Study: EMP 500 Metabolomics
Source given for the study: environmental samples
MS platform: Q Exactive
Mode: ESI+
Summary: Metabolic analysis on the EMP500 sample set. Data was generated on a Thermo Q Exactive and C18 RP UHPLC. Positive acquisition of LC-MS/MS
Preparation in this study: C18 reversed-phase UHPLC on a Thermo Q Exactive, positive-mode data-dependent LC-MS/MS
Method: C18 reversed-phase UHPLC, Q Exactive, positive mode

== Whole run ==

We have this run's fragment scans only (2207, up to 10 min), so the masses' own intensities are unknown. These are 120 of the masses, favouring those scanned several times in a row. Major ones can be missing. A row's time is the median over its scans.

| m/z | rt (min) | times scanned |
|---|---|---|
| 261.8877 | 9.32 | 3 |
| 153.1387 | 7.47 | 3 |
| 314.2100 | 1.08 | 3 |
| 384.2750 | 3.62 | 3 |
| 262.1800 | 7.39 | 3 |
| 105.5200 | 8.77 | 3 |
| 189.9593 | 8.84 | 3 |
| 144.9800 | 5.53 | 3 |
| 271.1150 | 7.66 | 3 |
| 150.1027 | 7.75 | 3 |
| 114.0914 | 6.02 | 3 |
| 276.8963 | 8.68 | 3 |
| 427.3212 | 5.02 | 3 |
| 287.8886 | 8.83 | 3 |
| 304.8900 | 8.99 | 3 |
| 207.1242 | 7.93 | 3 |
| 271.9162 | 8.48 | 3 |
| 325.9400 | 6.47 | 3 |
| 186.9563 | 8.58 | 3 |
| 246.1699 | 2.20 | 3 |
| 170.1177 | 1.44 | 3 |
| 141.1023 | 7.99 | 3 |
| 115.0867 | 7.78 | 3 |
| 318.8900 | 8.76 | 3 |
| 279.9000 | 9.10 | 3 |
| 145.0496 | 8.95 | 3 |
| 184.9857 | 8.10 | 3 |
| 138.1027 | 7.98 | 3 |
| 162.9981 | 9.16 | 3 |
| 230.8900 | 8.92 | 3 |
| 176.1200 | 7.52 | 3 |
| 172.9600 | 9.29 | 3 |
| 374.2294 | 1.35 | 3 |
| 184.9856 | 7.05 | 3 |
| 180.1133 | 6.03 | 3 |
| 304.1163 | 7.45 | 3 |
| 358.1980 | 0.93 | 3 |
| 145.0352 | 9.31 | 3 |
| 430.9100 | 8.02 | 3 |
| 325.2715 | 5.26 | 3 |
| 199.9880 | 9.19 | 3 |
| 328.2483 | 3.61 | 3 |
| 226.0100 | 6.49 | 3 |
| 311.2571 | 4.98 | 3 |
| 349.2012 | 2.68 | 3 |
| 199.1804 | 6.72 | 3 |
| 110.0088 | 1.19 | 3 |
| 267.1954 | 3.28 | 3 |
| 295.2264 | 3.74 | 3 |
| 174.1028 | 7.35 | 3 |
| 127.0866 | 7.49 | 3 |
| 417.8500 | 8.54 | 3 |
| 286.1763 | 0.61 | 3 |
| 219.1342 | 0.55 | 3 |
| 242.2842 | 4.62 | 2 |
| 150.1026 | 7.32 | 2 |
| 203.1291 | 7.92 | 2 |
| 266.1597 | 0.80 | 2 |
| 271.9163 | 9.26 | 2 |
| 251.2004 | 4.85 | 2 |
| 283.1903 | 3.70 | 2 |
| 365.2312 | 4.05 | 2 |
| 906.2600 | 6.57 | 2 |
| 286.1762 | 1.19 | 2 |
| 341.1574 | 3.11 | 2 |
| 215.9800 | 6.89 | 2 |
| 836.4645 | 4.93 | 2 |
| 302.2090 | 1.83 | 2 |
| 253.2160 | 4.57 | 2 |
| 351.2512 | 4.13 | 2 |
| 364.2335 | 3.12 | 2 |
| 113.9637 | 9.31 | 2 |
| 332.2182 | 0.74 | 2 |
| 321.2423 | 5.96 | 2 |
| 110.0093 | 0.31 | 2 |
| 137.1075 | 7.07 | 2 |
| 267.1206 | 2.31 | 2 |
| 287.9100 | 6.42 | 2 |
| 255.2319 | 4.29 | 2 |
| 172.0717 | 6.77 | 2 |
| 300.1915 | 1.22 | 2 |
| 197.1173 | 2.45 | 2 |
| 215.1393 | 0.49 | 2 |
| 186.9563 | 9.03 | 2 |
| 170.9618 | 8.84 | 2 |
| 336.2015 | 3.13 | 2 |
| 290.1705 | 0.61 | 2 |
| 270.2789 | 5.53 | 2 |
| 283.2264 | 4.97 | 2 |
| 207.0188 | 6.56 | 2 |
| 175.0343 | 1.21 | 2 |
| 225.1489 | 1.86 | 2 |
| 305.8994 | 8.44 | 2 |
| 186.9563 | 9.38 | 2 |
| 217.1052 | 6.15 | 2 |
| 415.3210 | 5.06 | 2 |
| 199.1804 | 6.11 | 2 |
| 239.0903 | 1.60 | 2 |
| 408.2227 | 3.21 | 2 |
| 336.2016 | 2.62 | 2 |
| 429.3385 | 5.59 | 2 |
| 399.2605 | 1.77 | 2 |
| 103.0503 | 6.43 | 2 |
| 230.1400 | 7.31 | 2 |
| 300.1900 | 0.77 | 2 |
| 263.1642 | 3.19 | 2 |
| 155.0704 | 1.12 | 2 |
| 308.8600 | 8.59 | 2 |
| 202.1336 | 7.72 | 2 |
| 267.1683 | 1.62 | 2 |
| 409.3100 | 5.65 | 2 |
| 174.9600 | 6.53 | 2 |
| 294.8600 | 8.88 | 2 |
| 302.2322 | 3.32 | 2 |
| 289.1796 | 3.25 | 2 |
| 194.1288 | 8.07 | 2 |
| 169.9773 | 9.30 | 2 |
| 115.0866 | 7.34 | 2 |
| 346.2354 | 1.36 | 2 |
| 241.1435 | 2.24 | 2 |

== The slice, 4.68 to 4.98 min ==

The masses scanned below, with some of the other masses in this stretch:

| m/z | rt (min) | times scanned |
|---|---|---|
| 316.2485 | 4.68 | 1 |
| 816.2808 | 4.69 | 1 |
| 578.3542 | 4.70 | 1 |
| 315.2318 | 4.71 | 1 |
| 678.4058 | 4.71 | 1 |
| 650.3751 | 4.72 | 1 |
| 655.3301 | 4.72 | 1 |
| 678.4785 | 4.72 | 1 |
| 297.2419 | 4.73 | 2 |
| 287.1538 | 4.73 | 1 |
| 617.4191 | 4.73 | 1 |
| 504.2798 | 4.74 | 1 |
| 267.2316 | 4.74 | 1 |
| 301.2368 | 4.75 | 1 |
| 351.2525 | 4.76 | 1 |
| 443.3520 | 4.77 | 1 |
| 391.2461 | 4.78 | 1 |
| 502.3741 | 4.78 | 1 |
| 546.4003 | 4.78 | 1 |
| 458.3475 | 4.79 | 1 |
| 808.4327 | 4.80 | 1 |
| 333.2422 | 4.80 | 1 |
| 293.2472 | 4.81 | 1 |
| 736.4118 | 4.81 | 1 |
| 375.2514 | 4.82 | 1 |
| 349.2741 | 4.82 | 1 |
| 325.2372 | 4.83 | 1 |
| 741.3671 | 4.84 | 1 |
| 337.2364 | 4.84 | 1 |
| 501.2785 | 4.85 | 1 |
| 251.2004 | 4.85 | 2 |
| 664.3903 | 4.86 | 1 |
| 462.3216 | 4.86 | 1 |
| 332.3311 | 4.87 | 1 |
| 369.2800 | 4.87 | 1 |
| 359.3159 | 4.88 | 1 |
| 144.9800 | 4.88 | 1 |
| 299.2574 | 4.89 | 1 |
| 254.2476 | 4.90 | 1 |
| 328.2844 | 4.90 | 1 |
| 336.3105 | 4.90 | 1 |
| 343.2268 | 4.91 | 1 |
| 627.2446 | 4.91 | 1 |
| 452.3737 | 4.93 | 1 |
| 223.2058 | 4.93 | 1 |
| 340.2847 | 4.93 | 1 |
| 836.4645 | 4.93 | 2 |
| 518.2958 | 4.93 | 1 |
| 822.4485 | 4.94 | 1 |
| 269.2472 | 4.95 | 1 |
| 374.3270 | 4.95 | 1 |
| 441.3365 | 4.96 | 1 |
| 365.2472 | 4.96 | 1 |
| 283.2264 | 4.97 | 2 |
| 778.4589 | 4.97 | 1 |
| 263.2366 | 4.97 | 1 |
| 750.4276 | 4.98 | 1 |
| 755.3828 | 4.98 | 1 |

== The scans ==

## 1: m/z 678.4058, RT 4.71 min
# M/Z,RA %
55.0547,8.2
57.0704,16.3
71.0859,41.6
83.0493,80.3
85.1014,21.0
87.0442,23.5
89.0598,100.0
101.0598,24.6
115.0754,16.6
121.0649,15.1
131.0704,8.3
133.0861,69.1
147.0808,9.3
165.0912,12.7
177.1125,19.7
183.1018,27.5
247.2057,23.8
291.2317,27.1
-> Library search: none. Tentative formulas, best first: C33H60NO13+ 0.15. Fragments with one fitting formula: 89.0598 C4H9O2+, 87.0442 C4H7O2+, 85.1014 C6H13+, 71.0859 C5H11+, 57.0704 C4H9+, 55.0547 C4H7+.

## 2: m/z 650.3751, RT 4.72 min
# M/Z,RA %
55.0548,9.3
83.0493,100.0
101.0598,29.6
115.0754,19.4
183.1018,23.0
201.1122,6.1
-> Likely formula C31H52O13 ([M+NH4]+, ion C31H56NO13+). Confidence 0.84. Class: Carboxylic acids and derivatives.
Annotated peaks:
  55.0548 = C4H7+
  83.0493 = C5H7O+
  101.0598 = C5H9O2+
  115.0754 = C6H11O2+
  183.1018 = C10H15O3+
  201.1122 = C10H17O4+
Structure candidates for C31H52O13 [M+NH4]+, most likely first:
  COC(=O)C(OC(=O)C(OC(=O)C(OC(=O)C(OC(=O)C(OC(=O)C(O)C(C)C)C(C)C)C(C)C)C(C)C)C(C)C)C(C)C 10%
  other 90%

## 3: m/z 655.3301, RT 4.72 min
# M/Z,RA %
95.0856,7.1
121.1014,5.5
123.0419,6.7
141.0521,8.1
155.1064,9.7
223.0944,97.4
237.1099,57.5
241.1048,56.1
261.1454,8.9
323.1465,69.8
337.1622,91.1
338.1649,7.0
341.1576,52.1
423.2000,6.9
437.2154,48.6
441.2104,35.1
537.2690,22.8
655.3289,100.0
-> Appears at about the same time as scan 2, and together they fit one molecule, C31H52O13, as [M+NH4]+ there and [M+Na]+ here. Tentatively COC(=O)C(OC(=O)C(OC(=O)C(OC(=O)C(OC(=O)C(OC(=O)C(O)C(C)C)C(C)C)C(C)C)C(C)C)C(C)C)C(C)C (C31H52O13, [M+Na]+). Confidence 0.64. Class: Carboxylic acids and derivatives.
Annotated peaks:
  95.0856 = C7H11+
  123.0419 = C5H8NaO2+
  141.0521 = C5H10NaO3+
  155.1064 = C9H15O2+
  223.0944 = C10H16NaO4+
  237.1099 = C11H18NaO4+
  241.1048 = C10H18NaO5+
  261.1454 = C14H22NaO3+
  323.1465 = C15H24NaO6+
  337.1622 = C16H26NaO6+
  341.1576 = C15H26NaO7+
  655.3289 = C31H52NaO13+ precursor
Structure candidates for C31H52O13 [M+Na]+, most likely first:
  COC(=O)C(OC(=O)C(OC(=O)C(OC(=O)C(OC(=O)C(OC(=O)C(O)C(C)C)C(C)C)C(C)C)C(C)C)C(C)C)C(C)C 64%
  other 36%

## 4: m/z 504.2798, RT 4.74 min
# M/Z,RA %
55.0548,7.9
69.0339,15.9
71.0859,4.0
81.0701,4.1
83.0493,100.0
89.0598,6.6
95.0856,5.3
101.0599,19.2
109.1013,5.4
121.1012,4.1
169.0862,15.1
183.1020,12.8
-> Likely formula C24H38O10 ([M+NH4]+, ion C24H42NO10+). Confidence 0.74.
Annotated peaks:
  55.0548 = C4H7+
  69.0339 = C4H5O+
  71.0859 = C5H11+
  81.0701 = C6H9+
  83.0493 = C5H7O+
  89.0598 = C4H9O2+
  95.0856 = C7H11+
  101.0599 = C5H9O2+
  109.1013 = C8H13+
  169.0862 = C9H13O3+
  183.1020 = C10H15O3+

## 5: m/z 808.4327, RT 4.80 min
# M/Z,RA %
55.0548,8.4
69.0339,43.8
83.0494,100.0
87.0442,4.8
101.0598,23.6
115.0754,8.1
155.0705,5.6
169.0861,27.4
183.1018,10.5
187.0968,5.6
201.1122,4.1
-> Likely formula C38H62O17 ([M+NH4]+, ion C38H66NO17+). Confidence 0.74.
Annotated peaks:
  55.0548 = C4H7+
  69.0339 = C4H5O+
  83.0494 = C5H7O+
  87.0442 = C4H7O2+
  101.0598 = C5H9O2+
  115.0754 = C6H11O2+
  155.0705 = C8H11O3+
  169.0861 = C9H13O3+
  183.1018 = C10H15O3+
  187.0968 = C9H15O4+
  201.1122 = C10H17O4+

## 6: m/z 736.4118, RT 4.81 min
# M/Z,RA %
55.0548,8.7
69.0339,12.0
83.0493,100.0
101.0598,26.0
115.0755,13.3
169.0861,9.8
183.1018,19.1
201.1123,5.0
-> Best ion formula, uncertain: C35H62NO15+. Confidence 0.66.
Annotated peaks:
  55.0548 = C4H7+
  69.0339 = C4H5O+
  83.0493 = C5H7O+
  101.0598 = C5H9O2+
  115.0755 = C6H11O2+
  169.0861 = C9H13O3+
  183.1018 = C10H15O3+
  201.1123 = C10H17O4+

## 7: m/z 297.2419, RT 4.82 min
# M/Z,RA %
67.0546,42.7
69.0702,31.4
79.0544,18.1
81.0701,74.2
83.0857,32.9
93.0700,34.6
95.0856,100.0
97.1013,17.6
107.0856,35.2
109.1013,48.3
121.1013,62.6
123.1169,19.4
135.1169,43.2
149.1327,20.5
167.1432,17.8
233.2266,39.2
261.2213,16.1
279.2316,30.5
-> A weak lead: FA 18:1;O2, C18H34O4, [M+H-H2O]+. Confidence 0.54.
Annotated peaks:
  67.0546 = C5H7+
  69.0702 = C5H9+
  79.0544 = C6H7+
  81.0701 = C6H9+
  83.0857 = C6H11+
  93.0700 = C7H9+
  95.0856 = C7H11+
  97.1013 = C7H13+
  107.0856 = C8H11+
  109.1013 = C8H13+
  123.1169 = C9H15+
  135.1169 = C10H15+
  149.1327 = C11H17+
  167.1432 = C11H19O+
  233.2266 = C17H29+ (loss of CH2O2 + H2O)
  261.2213 = C18H29O+ (loss of 2 H2O)
  279.2316 = C18H31O2+ (loss of H2O)

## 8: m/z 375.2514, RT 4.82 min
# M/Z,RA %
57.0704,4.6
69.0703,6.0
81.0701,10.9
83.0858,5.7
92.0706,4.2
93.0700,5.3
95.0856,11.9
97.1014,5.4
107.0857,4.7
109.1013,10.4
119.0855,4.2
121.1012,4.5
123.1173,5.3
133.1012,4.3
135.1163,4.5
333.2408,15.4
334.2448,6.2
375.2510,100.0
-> Best ion formula, uncertain: C23H35O4+. A better scan would help confirm this. Confidence 0.82.
Annotated peaks:
  57.0704 = C4H9+
  69.0703 = C5H9+
  81.0701 = C6H9+
  83.0858 = C6H11+
  93.0700 = C7H9+
  95.0856 = C7H11+
  97.1014 = C7H13+
  107.0857 = C8H11+
  109.1013 = C8H13+
  119.0855 = C9H11+
  123.1173 = C9H15+
  133.1012 = C10H13+
  135.1163 = C10H15+
  333.2408 = C21H33O3+ (loss of C2H2O)
  375.2510 = C23H35O4+ precursor

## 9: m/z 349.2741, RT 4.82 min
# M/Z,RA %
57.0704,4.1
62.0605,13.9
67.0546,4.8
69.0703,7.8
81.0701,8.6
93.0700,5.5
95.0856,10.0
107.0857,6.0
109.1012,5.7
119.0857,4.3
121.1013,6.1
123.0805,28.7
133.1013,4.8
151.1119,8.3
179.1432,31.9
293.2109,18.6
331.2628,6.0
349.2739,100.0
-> Composition C22H37O3+; not identified further. Confidence 0.99.
Annotated peaks:
  57.0704 = C4H9+
  67.0546 = C5H7+
  69.0703 = C5H9+
  81.0701 = C6H9+
  93.0700 = C7H9+
  95.0856 = C7H11+
  107.0857 = C8H11+
  109.1012 = C8H13+
  119.0857 = C9H11+
  123.0805 = C8H11O+
  133.1013 = C10H13+
  151.1119 = C10H15O+
  179.1432 = C12H19O+
  293.2109 = C18H29O3+ (loss of C4H8)
  331.2628 = C22H35O2+ (loss of H2O)
  349.2739 = C22H37O3+ precursor

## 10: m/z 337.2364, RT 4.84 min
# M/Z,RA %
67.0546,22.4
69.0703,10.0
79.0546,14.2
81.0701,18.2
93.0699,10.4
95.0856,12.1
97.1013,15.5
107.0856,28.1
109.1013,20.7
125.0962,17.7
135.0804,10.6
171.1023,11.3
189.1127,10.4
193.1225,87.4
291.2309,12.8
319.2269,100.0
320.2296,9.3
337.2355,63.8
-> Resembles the [M+H-2H2O]+ spectrum of FA 18:2;O3 (m/z 293.2111); the precursor differs by +C2H4O. Ion formula C20H33O4+. Treat the relationship as a lead only.
Annotated peaks:
  67.0546 = C5H7+
  69.0703 = C5H9+
  79.0546 = C6H7+
  81.0701 = C6H9+
  93.0699 = C7H9+
  95.0856 = C7H11+
  97.1013 = C7H13+
  107.0856 = C8H11+
  109.1013 = C8H13+
  125.0962 = C8H13O+
  135.0804 = C9H11O+
  189.1127 = C9H17O4+
  193.1225 = C12H17O2+
  291.2309 = C19H31O2+ (loss of CH2O2)
  319.2269 = C20H31O3+ (loss of H2O)
  337.2355 = C20H33O4+ precursor

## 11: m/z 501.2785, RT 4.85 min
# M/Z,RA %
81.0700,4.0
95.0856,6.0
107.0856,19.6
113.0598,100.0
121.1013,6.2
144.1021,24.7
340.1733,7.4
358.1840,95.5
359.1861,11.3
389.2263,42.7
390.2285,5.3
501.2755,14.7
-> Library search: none. Tentative formulas, best first: C28H41N2O4S+ 0.13. Fragments with one fitting formula: 107.0856 C8H11+, 95.0856 C7H11+.

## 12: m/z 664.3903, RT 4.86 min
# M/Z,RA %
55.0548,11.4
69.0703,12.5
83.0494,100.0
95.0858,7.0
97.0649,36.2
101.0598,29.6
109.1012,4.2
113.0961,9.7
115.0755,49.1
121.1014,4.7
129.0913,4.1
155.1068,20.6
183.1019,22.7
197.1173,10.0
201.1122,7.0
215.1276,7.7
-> Likely formula C32H54O13 ([M+NH4]+, ion C32H58NO13+). Confidence 0.91.
Annotated peaks:
  55.0548 = C4H7+
  69.0703 = C5H9+
  83.0494 = C5H7O+
  95.0858 = C7H11+
  97.0649 = C6H9O+
  101.0598 = C5H9O2+
  109.1012 = C8H13+
  113.0961 = C7H13O+
  115.0755 = C6H11O2+
  129.0913 = C7H13O2+
  155.1068 = C9H15O2+
  183.1019 = C10H15O3+
  197.1173 = C11H17O3+
  201.1122 = C10H17O4+
  215.1276 = C11H19O4+

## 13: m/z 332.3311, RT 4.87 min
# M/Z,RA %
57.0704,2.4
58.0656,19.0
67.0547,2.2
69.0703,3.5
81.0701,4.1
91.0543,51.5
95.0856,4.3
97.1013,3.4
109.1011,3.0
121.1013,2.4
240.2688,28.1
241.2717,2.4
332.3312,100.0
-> Benzyl-dimethyl-tetradecylammonium, CCCCCCCCCCCCCC[N+](C)(C)Cc1ccccc1 or a close isomer (C23H42N, [M]+). Confidence 0.93. Class: Benzene and substituted derivatives.
Annotated peaks:
  57.0704 = C4H9+
  58.0656 = C3H8N+
  67.0547 = C5H7+
  69.0703 = C5H9+
  81.0701 = C6H9+
  91.0543 = C7H7+
  95.0856 = C7H11+
  97.1013 = C7H13+
  109.1011 = C8H13+
  240.2688 = C16H34N+ (loss of C7H8)
  332.3312 = C23H42N+ precursor

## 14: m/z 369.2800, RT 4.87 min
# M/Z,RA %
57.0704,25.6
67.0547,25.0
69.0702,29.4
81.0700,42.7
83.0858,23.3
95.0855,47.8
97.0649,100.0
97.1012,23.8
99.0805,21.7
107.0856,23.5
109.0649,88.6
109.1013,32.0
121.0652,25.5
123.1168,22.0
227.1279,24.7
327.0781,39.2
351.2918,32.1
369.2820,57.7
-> Best ion formula, uncertain: C25H37O2+. A better scan would help confirm this. Confidence 0.73.
Annotated peaks:
  57.0704 = C4H9+
  67.0547 = C5H7+
  69.0702 = C5H9+
  81.0700 = C6H9+
  83.0858 = C6H11+
  95.0855 = C7H11+
  97.0649 = C6H9O+
  97.1012 = C7H13+
  99.0805 = C6H11O+
  107.0856 = C8H11+
  109.0649 = C7H9O+
  109.1013 = C8H13+
  121.0652 = C8H9O+
  123.1168 = C9H15+
  369.2820 = C25H37O2+ precursor

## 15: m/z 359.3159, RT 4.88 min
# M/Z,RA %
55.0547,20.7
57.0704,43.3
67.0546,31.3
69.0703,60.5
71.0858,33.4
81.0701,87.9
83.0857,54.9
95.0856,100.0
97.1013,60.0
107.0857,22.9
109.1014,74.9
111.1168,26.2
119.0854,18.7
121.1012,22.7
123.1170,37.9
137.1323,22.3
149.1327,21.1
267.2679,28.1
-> Likely formula C21H42O4 ([M+H]+, ion C21H43O4+). Confidence 0.94. Class: Fatty Acyls.
Annotated peaks:
  55.0547 = C4H7+
  57.0704 = C4H9+
  67.0546 = C5H7+
  69.0703 = C5H9+
  71.0858 = C5H11+
  81.0701 = C6H9+
  83.0857 = C6H11+
  95.0856 = C7H11+
  97.1013 = C7H13+
  107.0857 = C8H11+
  109.1014 = C8H13+
  111.1168 = C8H15+
  119.0854 = C9H11+
  123.1170 = C9H15+
  137.1323 = C10H17+
  149.1327 = C11H17+
  267.2679 = C18H35O+ (loss of C3H8O3)

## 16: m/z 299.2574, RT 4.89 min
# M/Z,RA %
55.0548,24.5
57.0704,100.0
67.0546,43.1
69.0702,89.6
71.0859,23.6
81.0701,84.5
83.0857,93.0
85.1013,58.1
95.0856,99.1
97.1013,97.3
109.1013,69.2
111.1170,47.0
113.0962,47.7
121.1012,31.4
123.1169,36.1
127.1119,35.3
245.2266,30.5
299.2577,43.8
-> Composition C18H35O3+; not identified further. Confidence 1.00.
Annotated peaks:
  55.0548 = C4H7+
  57.0704 = C4H9+
  67.0546 = C5H7+
  69.0702 = C5H9+
  71.0859 = C5H11+
  81.0701 = C6H9+
  83.0857 = C6H11+
  85.1013 = C6H13+
  95.0856 = C7H11+
  97.1013 = C7H13+
  109.1013 = C8H13+
  111.1170 = C8H15+
  113.0962 = C7H13O+
  123.1169 = C9H15+
  127.1119 = C8H15O+
  245.2266 = C18H29+ (loss of 3 H2O)
  299.2577 = C18H35O3+ precursor

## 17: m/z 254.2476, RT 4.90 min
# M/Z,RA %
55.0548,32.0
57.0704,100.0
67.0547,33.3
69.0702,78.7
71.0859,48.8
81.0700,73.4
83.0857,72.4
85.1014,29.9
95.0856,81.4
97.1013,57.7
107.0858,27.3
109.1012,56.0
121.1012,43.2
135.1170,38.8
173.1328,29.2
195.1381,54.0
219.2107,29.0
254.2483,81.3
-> Composition C16H32NO+; not identified further. Confidence 1.00.
Annotated peaks:
  55.0548 = C4H7+
  57.0704 = C4H9+
  67.0547 = C5H7+
  69.0702 = C5H9+
  71.0859 = C5H11+
  81.0700 = C6H9+
  83.0857 = C6H11+
  85.1014 = C6H13+
  95.0856 = C7H11+
  97.1013 = C7H13+
  107.0858 = C8H11+
  109.1012 = C8H13+
  135.1170 = C10H15+
  219.2107 = C16H27+ (loss of H2O + NH3)
  254.2483 = C16H32NO+ precursor

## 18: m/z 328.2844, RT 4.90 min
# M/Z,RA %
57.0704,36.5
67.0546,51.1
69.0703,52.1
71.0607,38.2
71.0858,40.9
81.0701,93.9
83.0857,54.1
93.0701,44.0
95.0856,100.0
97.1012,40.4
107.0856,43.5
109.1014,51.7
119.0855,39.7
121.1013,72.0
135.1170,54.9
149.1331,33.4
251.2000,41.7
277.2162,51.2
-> Composition C19H38NO3+; not identified further. Confidence 1.00.
Annotated peaks:
  57.0704 = C4H9+
  67.0546 = C5H7+
  69.0703 = C5H9+
  71.0858 = C5H11+
  81.0701 = C6H9+
  83.0857 = C6H11+
  93.0701 = C7H9+
  95.0856 = C7H11+
  97.1012 = C7H13+
  107.0856 = C8H11+
  109.1014 = C8H13+
  119.0855 = C9H11+
  135.1170 = C10H15+
  149.1331 = C11H17+
  251.2000 = C16H27O2+

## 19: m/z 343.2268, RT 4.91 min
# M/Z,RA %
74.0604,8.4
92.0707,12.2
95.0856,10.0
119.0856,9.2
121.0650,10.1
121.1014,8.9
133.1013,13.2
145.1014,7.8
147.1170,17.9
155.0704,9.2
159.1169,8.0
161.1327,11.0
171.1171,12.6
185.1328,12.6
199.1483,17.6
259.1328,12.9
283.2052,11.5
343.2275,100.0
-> Composition C22H31O3+; not identified further. Confidence 1.00.
Annotated peaks:
  95.0856 = C7H11+
  119.0856 = C9H11+
  121.0650 = C8H9O+
  133.1013 = C10H13+
  145.1014 = C11H13+
  147.1170 = C11H15+
  155.0704 = C8H11O3+
  159.1169 = C12H15+
  161.1327 = C12H17+
  171.1171 = C13H15+
  185.1328 = C14H17+
  199.1483 = C15H19+
  259.1328 = C16H19O3+ (loss of C6H12)
  283.2052 = C20H27O+ (loss of C2H4O2)
  343.2275 = C22H31O3+ precursor
Structure candidates for C22H30O3 [M+H]+, most likely first:
  9,10-Deoxytridachione, CCC=C(C)C1C(C)=CC(C)=CC1(C)c1oc(OC)c(C)c(=O)c1C 24%
  CCC1C2(C)C=C(C)C=C(C)C2C1(C)c1oc(OC)c(C)c(=O)c1C 5%
  CCC=C(C)C=C(C)C=C(C)C=C(C)c1oc(OC)c(C)c(=O)c1C 4%
  other 67%

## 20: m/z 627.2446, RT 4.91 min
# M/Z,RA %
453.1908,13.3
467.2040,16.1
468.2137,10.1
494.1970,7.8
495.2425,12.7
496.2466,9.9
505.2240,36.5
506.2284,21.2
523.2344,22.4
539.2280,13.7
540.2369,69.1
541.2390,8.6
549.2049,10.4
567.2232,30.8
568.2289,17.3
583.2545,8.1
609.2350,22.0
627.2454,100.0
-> Likely formula C34H34N4O8 ([M+H]+, ion C34H35N4O8+). Confidence 0.86. Class: Tetrapyrroles and derivatives.
Annotated peaks:
  467.2040 = C27H31O7+
  468.2137 = C25H30N3O6+
  494.1970 = C31H28NO5+
  495.2425 = C30H31N4O3+
  496.2466 = C32H34NO4+
  506.2284 = C28H32N3O6+
  539.2280 = C31H31N4O5+ (loss of C3H4O3)
  549.2049 = C33H29N2O6+ (loss of CH6N2O2)
  567.2232 = C32H31N4O6+ (loss of C2H4O2)
  568.2289 = C32H32N4O6+•
  583.2545 = C33H35N4O6+ (loss of CO2)
  609.2350 = C34H33N4O7+ (loss of H2O)
  627.2454 = C34H35N4O8+ precursor

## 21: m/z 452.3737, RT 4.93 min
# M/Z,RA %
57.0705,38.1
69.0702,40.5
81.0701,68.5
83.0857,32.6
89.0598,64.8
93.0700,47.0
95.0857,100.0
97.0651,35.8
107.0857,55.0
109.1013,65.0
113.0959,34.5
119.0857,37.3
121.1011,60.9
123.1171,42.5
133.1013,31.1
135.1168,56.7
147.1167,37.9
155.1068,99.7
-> Best ion formula, uncertain: C27H50NO4+. The call may need more than this one scan. Confidence 0.52.
Annotated peaks:
  57.0705 = C4H9+
  69.0702 = C5H9+
  81.0701 = C6H9+
  83.0857 = C6H11+
  93.0700 = C7H9+
  95.0857 = C7H11+
  97.0651 = C6H9O+
  107.0857 = C8H11+
  109.1013 = C8H13+
  113.0959 = C7H13O+
  119.0857 = C9H11+
  123.1171 = C9H15+
  133.1013 = C10H13+
  135.1168 = C10H15+
  147.1167 = C11H15+
  155.1068 = C9H15O2+

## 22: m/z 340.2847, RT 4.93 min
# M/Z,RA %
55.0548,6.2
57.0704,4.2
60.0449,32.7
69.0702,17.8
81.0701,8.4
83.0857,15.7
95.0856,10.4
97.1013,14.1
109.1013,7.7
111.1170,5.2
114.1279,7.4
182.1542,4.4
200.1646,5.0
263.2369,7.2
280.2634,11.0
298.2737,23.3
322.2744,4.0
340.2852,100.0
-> Likely formula C20H37NO3 ([M+H]+, ion C20H38NO3+). Confidence 0.79.
Annotated peaks:
  55.0548 = C4H7+
  57.0704 = C4H9+
  60.0449 = C2H6NO+
  69.0702 = C5H9+
  81.0701 = C6H9+
  83.0857 = C6H11+
  95.0856 = C7H11+
  97.1013 = C7H13+
  109.1013 = C8H13+
  111.1170 = C8H15+
  114.1279 = C7H16N+
  182.1542 = C11H20NO+
  200.1646 = C11H22NO2+
  263.2369 = C18H31O+ (loss of C2H7NO2)
  280.2634 = C18H34NO+ (loss of C2H4O2)
  298.2737 = C18H36NO2+ (loss of C2H2O)
  322.2744 = C20H36NO2+ (loss of H2O)
  340.2852 = C20H38NO3+ precursor

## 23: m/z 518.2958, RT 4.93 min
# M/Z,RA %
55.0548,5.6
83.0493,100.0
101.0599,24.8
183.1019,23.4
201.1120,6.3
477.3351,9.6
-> Best ion formula, uncertain: C25H44NO10+. Confidence 0.66.
Annotated peaks:
  55.0548 = C4H7+
  83.0493 = C5H7O+
  101.0599 = C5H9O2+
  183.1019 = C10H15O3+
  201.1120 = C10H17O4+
Structure candidates for C25H40O10 [M+NH4]+, most likely first:
  CCC1CC(=O)OC(CC)CC(=O)OC(CC)CC(=O)OC(CC)CC(=O)OC(CC)CC(=O)O1 14%
  other 86%

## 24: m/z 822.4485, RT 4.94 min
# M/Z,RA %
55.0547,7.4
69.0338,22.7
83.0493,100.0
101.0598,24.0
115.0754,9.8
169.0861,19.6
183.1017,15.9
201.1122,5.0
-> Best ion formula, uncertain: C39H68NO17+. Confidence 0.51.
Annotated peaks:
  55.0547 = C4H7+
  69.0338 = C4H5O+
  83.0493 = C5H7O+
  101.0598 = C5H9O2+
  115.0754 = C6H11O2+
  169.0861 = C9H13O3+
  183.1017 = C10H15O3+
  201.1122 = C10H17O4+

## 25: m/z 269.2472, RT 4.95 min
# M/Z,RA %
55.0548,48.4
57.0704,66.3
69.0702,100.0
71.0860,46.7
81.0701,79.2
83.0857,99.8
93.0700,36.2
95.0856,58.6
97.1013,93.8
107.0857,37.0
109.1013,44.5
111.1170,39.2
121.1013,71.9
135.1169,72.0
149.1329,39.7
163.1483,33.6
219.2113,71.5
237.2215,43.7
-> Composition C17H33O2+; not identified further. Confidence 1.00. Class: Fatty Acyls.
Annotated peaks:
  55.0548 = C4H7+
  57.0704 = C4H9+
  69.0702 = C5H9+
  71.0860 = C5H11+
  81.0701 = C6H9+
  83.0857 = C6H11+
  93.0700 = C7H9+
  95.0856 = C7H11+
  97.1013 = C7H13+
  107.0857 = C8H11+
  109.1013 = C8H13+
  111.1170 = C8H15+
  135.1169 = C10H15+
  219.2113 = C16H27+
  237.2215 = C16H29O+ (loss of CH4O)
Structure candidates for C17H34O3 [M+H-H2O]+, most likely first:
  methyl 7-hydroxyhexadecanoate, CCCCCCCCCC(O)CCCCCC(=O)OC 7%
  methyl 10-hydroxyhexadecanoate, CCCCCCC(O)CCCCCCCCC(=O)OC 7%
  methyl 8-hydroxyhexadecanoate, CCCCCCCCC(O)CCCCCCC(=O)OC 6%
  methyl 6-hydroxyhexadecanoate, CCCCCCCCCCC(O)CCCCC(=O)OC 5%
  methyl 9-hydroxyhexadecanoate, CCCCCCCC(O)CCCCCCCC(=O)OC 3%
  other 72%

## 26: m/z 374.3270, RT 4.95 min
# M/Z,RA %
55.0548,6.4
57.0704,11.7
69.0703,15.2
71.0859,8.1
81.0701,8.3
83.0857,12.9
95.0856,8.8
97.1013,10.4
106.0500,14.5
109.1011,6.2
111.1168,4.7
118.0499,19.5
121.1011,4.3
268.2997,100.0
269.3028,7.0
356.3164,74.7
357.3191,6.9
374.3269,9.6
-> Likely formula C21H43NO4 ([M+H]+, ion C21H44NO4+). Confidence 0.96.
Annotated peaks:
  55.0548 = C4H7+
  57.0704 = C4H9+
  69.0703 = C5H9+
  71.0859 = C5H11+
  81.0701 = C6H9+
  83.0857 = C6H11+
  95.0856 = C7H11+
  97.1013 = C7H13+
  106.0500 = C3H8NO3+
  109.1011 = C8H13+
  111.1168 = C8H15+
  118.0499 = C4H8NO3+
  268.2997 = C18H38N+
  356.3164 = C21H42NO3+ (loss of H2O)
  374.3269 = C21H44NO4+ precursor

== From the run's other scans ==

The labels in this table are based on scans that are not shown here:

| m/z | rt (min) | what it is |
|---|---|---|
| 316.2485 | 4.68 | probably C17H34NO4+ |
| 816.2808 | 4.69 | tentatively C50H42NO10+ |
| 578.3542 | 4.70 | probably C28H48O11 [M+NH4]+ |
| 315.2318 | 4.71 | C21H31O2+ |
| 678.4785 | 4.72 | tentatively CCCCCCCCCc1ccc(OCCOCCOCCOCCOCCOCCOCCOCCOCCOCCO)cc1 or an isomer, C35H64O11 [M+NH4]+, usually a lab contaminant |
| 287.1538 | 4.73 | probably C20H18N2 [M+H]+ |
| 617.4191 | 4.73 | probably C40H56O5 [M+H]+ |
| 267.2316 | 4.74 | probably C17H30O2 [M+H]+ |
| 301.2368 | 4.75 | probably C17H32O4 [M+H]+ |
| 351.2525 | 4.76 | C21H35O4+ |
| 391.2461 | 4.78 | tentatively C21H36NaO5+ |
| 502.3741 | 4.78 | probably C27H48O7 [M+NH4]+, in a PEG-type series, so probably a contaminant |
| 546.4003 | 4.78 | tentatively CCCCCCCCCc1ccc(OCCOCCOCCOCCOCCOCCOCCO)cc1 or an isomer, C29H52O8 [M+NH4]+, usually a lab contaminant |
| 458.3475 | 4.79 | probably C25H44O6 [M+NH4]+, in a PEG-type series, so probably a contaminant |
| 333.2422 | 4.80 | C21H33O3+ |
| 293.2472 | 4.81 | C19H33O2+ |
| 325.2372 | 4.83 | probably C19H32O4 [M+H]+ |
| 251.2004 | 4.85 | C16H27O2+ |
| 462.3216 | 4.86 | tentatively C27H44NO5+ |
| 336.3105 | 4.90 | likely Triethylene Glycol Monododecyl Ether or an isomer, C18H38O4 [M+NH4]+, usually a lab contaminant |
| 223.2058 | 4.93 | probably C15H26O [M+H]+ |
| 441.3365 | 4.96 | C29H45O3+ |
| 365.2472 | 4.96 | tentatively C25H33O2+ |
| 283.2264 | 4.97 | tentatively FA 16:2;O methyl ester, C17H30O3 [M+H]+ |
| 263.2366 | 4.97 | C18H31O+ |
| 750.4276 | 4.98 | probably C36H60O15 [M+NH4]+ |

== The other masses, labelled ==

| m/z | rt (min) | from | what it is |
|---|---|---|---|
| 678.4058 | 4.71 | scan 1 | unassigned |
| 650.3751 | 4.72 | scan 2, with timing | probably [M+NH4]+ of the molecule that gives 655.3301 (C31H52O13) |
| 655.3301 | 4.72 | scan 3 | tentatively COC(=O)C(OC(=O)C(OC(=O)C(OC(=O)C(OC(=O)C(OC(=O)C(O)C(C)C)C(C)C)C(C)C)C(C)C)C(C)C)C(C)C, C31H52O13 [M+Na]+ |
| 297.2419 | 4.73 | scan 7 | tentatively FA 18:1;O2, C18H34O4 [M+H-H2O]+ |
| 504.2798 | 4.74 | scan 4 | probably C24H38O10 [M+NH4]+ |
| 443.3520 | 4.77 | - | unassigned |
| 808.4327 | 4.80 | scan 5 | probably C38H62O17 [M+NH4]+ |
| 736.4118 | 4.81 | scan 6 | tentatively C35H62NO15+ |
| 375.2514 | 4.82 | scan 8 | tentatively C23H35O4+ |
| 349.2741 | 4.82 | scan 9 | C22H37O3+ |
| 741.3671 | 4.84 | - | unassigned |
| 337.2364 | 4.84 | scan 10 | C20H33O4+ |
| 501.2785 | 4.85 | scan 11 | unassigned |
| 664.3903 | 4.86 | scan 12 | probably C32H54O13 [M+NH4]+ |
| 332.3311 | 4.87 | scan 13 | Benzyl-dimethyl-tetradecylammonium or an isomer, C23H42N [M]+, usually a lab contaminant |
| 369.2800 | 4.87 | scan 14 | tentatively C25H37O2+ |
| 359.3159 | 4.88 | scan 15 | probably C21H42O4 [M+H]+ |
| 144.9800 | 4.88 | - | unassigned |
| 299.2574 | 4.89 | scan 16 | C18H35O3+ |
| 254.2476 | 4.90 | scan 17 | C16H32NO+ |
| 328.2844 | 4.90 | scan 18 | C19H38NO3+ |
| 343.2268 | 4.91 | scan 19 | C22H31O3+ |
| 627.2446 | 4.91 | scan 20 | probably C34H34N4O8 [M+H]+ |
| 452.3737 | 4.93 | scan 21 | tentatively C27H50NO4+ |
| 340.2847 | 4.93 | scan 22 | probably C20H37NO3 [M+H]+ |
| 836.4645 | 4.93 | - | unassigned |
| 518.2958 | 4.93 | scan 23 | tentatively C25H44NO10+ |
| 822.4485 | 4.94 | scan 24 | tentatively C39H68NO17+ |
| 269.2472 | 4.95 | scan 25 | C17H33O2+ |
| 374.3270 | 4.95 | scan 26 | probably C21H43NO4 [M+H]+ |
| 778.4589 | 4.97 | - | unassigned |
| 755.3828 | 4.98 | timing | probably [M+Na]+ of the molecule that gives 750.4276 (C36H60O15) |

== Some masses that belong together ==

- At 4.72 min, 2 masses probably come from one molecule, tentatively COC(=O)C(OC(=O)C(OC(=O)C(OC(=O)C(OC(=O)C(OC(=O)C(O)C(C)C)C(C)C)C(C)C)C(C)C)C(C)C)C(C)C (C31H52O13): 655.3301 [M+Na]+ and 650.3751 [M+NH4]+.
- At 4.98 min, 2 masses probably come from one molecule, C36H60O15: 750.4276 [M+NH4]+ and 755.3828 [M+Na]+.